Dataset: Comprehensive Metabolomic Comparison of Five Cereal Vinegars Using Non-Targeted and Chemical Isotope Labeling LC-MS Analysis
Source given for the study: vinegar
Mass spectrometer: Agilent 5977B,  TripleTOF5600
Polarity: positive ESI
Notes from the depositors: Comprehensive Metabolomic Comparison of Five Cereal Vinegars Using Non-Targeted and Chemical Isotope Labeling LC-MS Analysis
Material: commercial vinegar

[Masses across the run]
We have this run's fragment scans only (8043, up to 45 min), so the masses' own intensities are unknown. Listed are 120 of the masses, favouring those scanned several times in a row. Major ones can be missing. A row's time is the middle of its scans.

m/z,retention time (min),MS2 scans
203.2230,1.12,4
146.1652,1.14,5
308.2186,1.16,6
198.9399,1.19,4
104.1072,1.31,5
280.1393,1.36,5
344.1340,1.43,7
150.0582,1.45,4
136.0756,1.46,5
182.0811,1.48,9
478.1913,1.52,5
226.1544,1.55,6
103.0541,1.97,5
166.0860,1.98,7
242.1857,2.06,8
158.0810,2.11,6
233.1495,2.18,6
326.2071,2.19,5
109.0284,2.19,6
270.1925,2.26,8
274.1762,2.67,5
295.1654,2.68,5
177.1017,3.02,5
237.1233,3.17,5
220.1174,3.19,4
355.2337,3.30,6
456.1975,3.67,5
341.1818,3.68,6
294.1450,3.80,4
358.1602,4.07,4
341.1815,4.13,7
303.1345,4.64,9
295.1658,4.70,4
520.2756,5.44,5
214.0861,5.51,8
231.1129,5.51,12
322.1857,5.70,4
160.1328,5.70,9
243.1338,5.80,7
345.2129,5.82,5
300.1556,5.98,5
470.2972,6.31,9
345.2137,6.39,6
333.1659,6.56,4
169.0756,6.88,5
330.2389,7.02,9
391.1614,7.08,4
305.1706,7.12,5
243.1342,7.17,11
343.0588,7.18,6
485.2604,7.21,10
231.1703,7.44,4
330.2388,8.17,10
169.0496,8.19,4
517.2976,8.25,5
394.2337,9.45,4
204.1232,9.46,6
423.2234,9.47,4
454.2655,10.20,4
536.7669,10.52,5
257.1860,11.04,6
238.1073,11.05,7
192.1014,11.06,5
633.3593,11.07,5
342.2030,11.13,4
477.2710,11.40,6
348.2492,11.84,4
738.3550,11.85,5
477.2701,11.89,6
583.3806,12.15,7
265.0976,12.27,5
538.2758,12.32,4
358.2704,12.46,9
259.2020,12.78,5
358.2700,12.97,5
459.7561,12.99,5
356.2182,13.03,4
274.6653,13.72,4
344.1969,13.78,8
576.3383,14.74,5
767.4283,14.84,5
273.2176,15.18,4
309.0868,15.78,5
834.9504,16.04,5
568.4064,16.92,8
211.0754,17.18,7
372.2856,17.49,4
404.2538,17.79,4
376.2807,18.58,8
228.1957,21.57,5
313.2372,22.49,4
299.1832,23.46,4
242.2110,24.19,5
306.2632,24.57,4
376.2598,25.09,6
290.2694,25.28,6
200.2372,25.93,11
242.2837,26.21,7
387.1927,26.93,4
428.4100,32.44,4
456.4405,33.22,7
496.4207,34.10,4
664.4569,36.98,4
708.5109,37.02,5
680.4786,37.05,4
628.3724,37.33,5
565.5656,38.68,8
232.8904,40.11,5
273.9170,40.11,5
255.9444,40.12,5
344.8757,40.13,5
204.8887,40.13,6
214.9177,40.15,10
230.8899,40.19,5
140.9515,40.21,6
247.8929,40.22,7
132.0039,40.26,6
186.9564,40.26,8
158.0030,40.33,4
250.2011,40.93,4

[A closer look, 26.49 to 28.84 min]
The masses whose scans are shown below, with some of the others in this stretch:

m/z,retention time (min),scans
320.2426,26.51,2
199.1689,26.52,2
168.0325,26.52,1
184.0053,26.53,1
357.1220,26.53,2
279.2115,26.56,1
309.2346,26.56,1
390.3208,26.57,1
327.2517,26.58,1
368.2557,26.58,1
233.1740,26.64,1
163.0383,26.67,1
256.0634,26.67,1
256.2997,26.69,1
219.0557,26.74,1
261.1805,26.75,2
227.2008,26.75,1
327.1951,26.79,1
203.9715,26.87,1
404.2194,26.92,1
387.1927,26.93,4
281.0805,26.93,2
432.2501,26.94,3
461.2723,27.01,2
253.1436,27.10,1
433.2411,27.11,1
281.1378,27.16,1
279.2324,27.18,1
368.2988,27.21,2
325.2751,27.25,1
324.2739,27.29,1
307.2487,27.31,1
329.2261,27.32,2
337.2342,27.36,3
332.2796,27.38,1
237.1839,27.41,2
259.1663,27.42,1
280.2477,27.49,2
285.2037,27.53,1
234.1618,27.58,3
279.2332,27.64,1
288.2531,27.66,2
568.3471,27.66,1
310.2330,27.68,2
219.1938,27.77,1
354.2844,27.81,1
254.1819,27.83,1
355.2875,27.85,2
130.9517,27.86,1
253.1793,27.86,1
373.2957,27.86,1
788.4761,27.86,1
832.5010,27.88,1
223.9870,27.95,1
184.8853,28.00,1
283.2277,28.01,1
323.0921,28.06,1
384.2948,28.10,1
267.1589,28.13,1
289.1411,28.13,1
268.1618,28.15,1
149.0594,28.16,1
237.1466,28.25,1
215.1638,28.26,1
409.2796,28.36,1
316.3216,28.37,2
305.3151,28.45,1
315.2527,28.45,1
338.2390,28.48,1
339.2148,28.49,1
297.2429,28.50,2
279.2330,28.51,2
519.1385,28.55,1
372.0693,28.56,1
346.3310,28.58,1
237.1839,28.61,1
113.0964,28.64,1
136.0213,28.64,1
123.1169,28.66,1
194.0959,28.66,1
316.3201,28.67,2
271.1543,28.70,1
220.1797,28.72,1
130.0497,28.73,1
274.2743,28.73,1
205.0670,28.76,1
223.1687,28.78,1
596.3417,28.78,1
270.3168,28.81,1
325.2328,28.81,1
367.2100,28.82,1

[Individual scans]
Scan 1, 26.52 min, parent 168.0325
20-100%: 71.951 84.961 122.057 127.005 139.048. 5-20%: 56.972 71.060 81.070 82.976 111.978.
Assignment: Not annotated.

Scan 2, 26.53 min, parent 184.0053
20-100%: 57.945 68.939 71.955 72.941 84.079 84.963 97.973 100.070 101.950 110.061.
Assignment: Reads as inorganic or metal-containing ion. (p = 0.65)

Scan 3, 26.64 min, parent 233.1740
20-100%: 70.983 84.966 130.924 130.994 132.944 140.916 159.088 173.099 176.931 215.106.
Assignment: No confident match or formula.

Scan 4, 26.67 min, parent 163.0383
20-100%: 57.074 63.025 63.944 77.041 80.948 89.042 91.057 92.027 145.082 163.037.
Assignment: No annotation.

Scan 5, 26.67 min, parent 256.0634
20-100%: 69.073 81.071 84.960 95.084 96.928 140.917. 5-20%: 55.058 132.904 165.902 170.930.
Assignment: Small ions: 81.071 C6H9+.

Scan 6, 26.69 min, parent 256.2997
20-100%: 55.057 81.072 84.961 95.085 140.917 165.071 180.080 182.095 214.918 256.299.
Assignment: No confident match or formula.

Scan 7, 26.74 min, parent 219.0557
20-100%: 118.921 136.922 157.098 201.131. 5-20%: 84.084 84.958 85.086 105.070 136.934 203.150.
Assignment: Small ions: 105.070 C8H9+.

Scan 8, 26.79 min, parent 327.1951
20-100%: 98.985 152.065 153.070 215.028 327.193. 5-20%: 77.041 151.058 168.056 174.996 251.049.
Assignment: Best ion formula, uncertain: C19H28NaO3+.

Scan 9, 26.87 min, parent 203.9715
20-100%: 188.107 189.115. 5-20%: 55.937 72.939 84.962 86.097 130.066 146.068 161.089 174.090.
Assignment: No annotation.

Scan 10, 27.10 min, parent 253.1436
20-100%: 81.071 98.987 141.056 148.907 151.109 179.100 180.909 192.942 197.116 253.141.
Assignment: Small ions: 141.056 C7H9O3+.

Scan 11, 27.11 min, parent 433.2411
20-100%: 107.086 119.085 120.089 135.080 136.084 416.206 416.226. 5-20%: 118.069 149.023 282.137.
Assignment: Small ions: 119.085 C9H11+, 107.086 C8H11+.

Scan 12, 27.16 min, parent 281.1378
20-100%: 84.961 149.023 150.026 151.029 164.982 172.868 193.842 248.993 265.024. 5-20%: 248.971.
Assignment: Best ion formula, uncertain: C15H21O5+. The call may need more than this one scan. Some main peaks are unassigned, so the spectrum may be mixed.

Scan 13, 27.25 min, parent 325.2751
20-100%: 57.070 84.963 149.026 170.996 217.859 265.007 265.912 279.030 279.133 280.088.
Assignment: Small ions: 57.070 C4H9+.

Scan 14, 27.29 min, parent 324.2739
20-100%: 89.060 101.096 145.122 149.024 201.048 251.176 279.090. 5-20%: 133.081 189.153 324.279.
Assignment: Small ions: 89.060 C4H9O2+.

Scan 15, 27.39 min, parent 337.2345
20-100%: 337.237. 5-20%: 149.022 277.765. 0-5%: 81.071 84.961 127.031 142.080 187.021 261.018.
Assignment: Ion formula C18H34NaO4+; adduct and structure open. This ion alone may not settle the call.

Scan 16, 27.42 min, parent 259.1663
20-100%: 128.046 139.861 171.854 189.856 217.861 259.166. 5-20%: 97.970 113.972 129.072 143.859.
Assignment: Not annotated.

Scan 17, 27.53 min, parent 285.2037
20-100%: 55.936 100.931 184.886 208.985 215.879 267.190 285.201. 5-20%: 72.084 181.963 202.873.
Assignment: No annotation.

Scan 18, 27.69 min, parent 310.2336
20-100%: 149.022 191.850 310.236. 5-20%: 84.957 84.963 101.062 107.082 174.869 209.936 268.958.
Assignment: Best ion formula, uncertain: C16H33NNaO3+. This ion alone may not settle the call.

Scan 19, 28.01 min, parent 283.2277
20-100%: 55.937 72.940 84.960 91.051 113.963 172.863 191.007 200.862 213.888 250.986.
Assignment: No annotation.

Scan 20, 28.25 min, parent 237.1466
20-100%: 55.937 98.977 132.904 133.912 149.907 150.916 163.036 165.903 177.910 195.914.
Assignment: No annotation.

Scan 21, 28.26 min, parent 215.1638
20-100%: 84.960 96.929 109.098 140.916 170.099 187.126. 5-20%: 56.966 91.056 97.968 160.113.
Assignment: Best ion formula, uncertain: C12H23O3+. The call may need more than this one scan. Some main peaks are unassigned, so the spectrum may be mixed.

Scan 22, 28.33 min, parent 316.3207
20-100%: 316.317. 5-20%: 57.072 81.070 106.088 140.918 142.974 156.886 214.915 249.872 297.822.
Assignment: Small ions: 81.070 C6H9+.

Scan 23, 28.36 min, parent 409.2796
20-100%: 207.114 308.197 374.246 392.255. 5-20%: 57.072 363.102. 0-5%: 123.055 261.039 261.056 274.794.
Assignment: Best ion formula, uncertain: C21H37N4O4+. (p = 0.89).
Candidates for C21H33N3O4 [M+NH4]+, with the chance of each:
  0.17 CC(C)(C)C(=O)Nc1cc(NC(=O)C(C)(C)C)c(O)c(NC(=O)C(C)(C)C)c1 (in silico)
  0.83 other
Peak assignments:
  392.255 C21H34N3O4+
  374.246 C21H32N3O3+
  308.197 C16H26N3O3+
  207.114 C11H15N2O2+
  123.055 C6H7N2O+

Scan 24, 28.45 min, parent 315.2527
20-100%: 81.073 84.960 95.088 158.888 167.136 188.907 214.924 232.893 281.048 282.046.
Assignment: Best ion formula, uncertain: C18H35O4+. The call may need more than this one scan. Some main peaks are unassigned, so the spectrum may be mixed.

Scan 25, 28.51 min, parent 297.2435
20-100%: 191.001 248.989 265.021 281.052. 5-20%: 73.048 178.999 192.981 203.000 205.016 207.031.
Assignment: Reads as siloxane background ion. (p = 0.95)

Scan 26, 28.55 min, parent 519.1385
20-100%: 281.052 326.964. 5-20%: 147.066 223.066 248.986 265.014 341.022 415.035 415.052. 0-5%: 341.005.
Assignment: Reads as siloxane background ion. (p = 0.95)

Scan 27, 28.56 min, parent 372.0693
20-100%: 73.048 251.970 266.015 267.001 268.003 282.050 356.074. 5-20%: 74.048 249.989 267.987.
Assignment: No confident match or formula.

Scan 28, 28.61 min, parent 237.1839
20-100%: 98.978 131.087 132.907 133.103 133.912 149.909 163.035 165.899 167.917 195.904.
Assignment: Best ion formula, uncertain: C15H25O2+. The call may need more than this one scan. Some main peaks are unassigned, so the spectrum may be mixed.

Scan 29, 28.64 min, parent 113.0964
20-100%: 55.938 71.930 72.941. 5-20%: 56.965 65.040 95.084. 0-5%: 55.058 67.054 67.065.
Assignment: Reads as inorganic or metal-containing ion. (p = 0.80)

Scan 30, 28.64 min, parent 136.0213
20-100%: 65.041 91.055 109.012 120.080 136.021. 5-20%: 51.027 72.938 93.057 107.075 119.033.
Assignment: Best ion formula, uncertain: C7H6NS+. The call may need more than this one scan. Some main peaks are unassigned, so the spectrum may be mixed.

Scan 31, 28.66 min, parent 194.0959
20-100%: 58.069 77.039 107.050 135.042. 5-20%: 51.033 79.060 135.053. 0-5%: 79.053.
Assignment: Small ions: 77.039 C6H5+.

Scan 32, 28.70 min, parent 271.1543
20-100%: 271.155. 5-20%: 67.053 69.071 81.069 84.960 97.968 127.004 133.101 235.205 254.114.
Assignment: Small ions: 133.101 C10H13+, 81.069 C6H9+, 69.071 C5H9+.

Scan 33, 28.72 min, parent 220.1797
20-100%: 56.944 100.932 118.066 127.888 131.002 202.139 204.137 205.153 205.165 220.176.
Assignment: Small ions: 118.066 C8H8N+.

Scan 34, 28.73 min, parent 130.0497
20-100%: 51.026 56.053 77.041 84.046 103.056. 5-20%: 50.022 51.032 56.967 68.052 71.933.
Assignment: Ion formula C5H8NO3+; adduct and structure open.

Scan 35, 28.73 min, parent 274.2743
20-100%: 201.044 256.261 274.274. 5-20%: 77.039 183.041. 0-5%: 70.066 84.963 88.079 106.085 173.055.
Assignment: Best ion formula, uncertain: C16H36NO2+. The call may need more than this one scan.

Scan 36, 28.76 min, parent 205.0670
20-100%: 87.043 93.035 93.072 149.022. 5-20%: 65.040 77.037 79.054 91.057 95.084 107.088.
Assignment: Small ions: 79.054 C6H7+.

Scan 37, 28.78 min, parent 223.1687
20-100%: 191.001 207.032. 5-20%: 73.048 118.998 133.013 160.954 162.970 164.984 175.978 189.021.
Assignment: Best ion formula, uncertain: C14H23O2+. The call may need more than this one scan. Some main peaks are unassigned, so the spectrum may be mixed.

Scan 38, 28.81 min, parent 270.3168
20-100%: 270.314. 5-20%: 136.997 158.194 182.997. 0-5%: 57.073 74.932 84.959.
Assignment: Best ion formula, uncertain: C18H40N+. A better scan would help confirm this.

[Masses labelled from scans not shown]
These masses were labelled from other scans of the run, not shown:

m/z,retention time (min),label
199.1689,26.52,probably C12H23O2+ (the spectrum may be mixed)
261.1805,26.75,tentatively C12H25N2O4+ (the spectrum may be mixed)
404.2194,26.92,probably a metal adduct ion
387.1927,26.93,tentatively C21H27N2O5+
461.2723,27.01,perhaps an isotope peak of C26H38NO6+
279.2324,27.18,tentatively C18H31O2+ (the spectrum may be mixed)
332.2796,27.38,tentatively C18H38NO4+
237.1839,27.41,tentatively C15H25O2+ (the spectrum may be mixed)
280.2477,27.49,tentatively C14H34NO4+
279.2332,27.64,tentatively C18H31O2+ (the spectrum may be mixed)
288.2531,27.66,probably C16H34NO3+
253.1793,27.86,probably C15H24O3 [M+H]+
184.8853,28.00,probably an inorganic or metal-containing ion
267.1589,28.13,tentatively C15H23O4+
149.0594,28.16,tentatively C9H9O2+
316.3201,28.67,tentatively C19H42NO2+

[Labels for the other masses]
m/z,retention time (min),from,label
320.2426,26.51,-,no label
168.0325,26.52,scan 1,no label
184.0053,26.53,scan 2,probably an inorganic or metal-containing ion
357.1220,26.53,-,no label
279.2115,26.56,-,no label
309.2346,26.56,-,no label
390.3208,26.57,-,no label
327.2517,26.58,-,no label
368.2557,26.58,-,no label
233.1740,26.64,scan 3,no label
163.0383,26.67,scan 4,no label
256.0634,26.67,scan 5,no label
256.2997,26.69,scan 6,no label
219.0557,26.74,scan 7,no label
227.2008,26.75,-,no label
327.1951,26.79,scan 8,tentatively C19H28NaO3+
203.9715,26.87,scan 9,no label
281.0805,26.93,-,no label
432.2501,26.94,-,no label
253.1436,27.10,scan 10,no label
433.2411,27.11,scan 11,no label
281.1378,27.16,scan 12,tentatively C15H21O5+ (the spectrum may be mixed)
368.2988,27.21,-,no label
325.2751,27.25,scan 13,no label
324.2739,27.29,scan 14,no label
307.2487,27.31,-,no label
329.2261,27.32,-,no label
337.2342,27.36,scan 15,probably C18H34NaO4+
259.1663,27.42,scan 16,no label
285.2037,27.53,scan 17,no label
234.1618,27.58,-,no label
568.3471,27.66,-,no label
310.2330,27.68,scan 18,tentatively C16H33NNaO3+
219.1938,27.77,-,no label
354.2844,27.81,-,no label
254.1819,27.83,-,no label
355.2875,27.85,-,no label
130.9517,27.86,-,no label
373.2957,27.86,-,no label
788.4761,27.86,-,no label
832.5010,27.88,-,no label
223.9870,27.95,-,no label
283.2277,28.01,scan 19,no label
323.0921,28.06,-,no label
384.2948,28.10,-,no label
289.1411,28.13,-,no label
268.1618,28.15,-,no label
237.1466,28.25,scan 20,no label
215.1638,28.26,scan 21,tentatively C12H23O3+ (the spectrum may be mixed)
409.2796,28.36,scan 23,tentatively C21H37N4O4+
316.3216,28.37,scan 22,no label
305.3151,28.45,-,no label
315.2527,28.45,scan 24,tentatively C18H35O4+ (the spectrum may be mixed)
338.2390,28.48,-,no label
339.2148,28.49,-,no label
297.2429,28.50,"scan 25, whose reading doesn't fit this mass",no label
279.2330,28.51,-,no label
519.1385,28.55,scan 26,probably a siloxane background ion
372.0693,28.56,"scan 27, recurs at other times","no label (perhaps background, or a peak's tail)"
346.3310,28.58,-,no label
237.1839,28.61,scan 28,tentatively C15H25O2+ (the spectrum may be mixed)
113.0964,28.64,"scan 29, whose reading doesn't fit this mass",no label
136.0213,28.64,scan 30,tentatively C7H6NS+ (the spectrum may be mixed)
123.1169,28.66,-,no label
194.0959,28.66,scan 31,no label
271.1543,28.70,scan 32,no label
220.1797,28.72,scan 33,no label
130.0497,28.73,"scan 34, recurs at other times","probably C5H8NO3+ (perhaps background, or a peak's tail)"
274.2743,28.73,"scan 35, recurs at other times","tentatively C16H36NO2+ (perhaps background, or a peak's tail)"
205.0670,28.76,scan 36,no label
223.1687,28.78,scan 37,tentatively C14H23O2+ (the spectrum may be mixed)
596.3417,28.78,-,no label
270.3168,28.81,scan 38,tentatively C18H40N+
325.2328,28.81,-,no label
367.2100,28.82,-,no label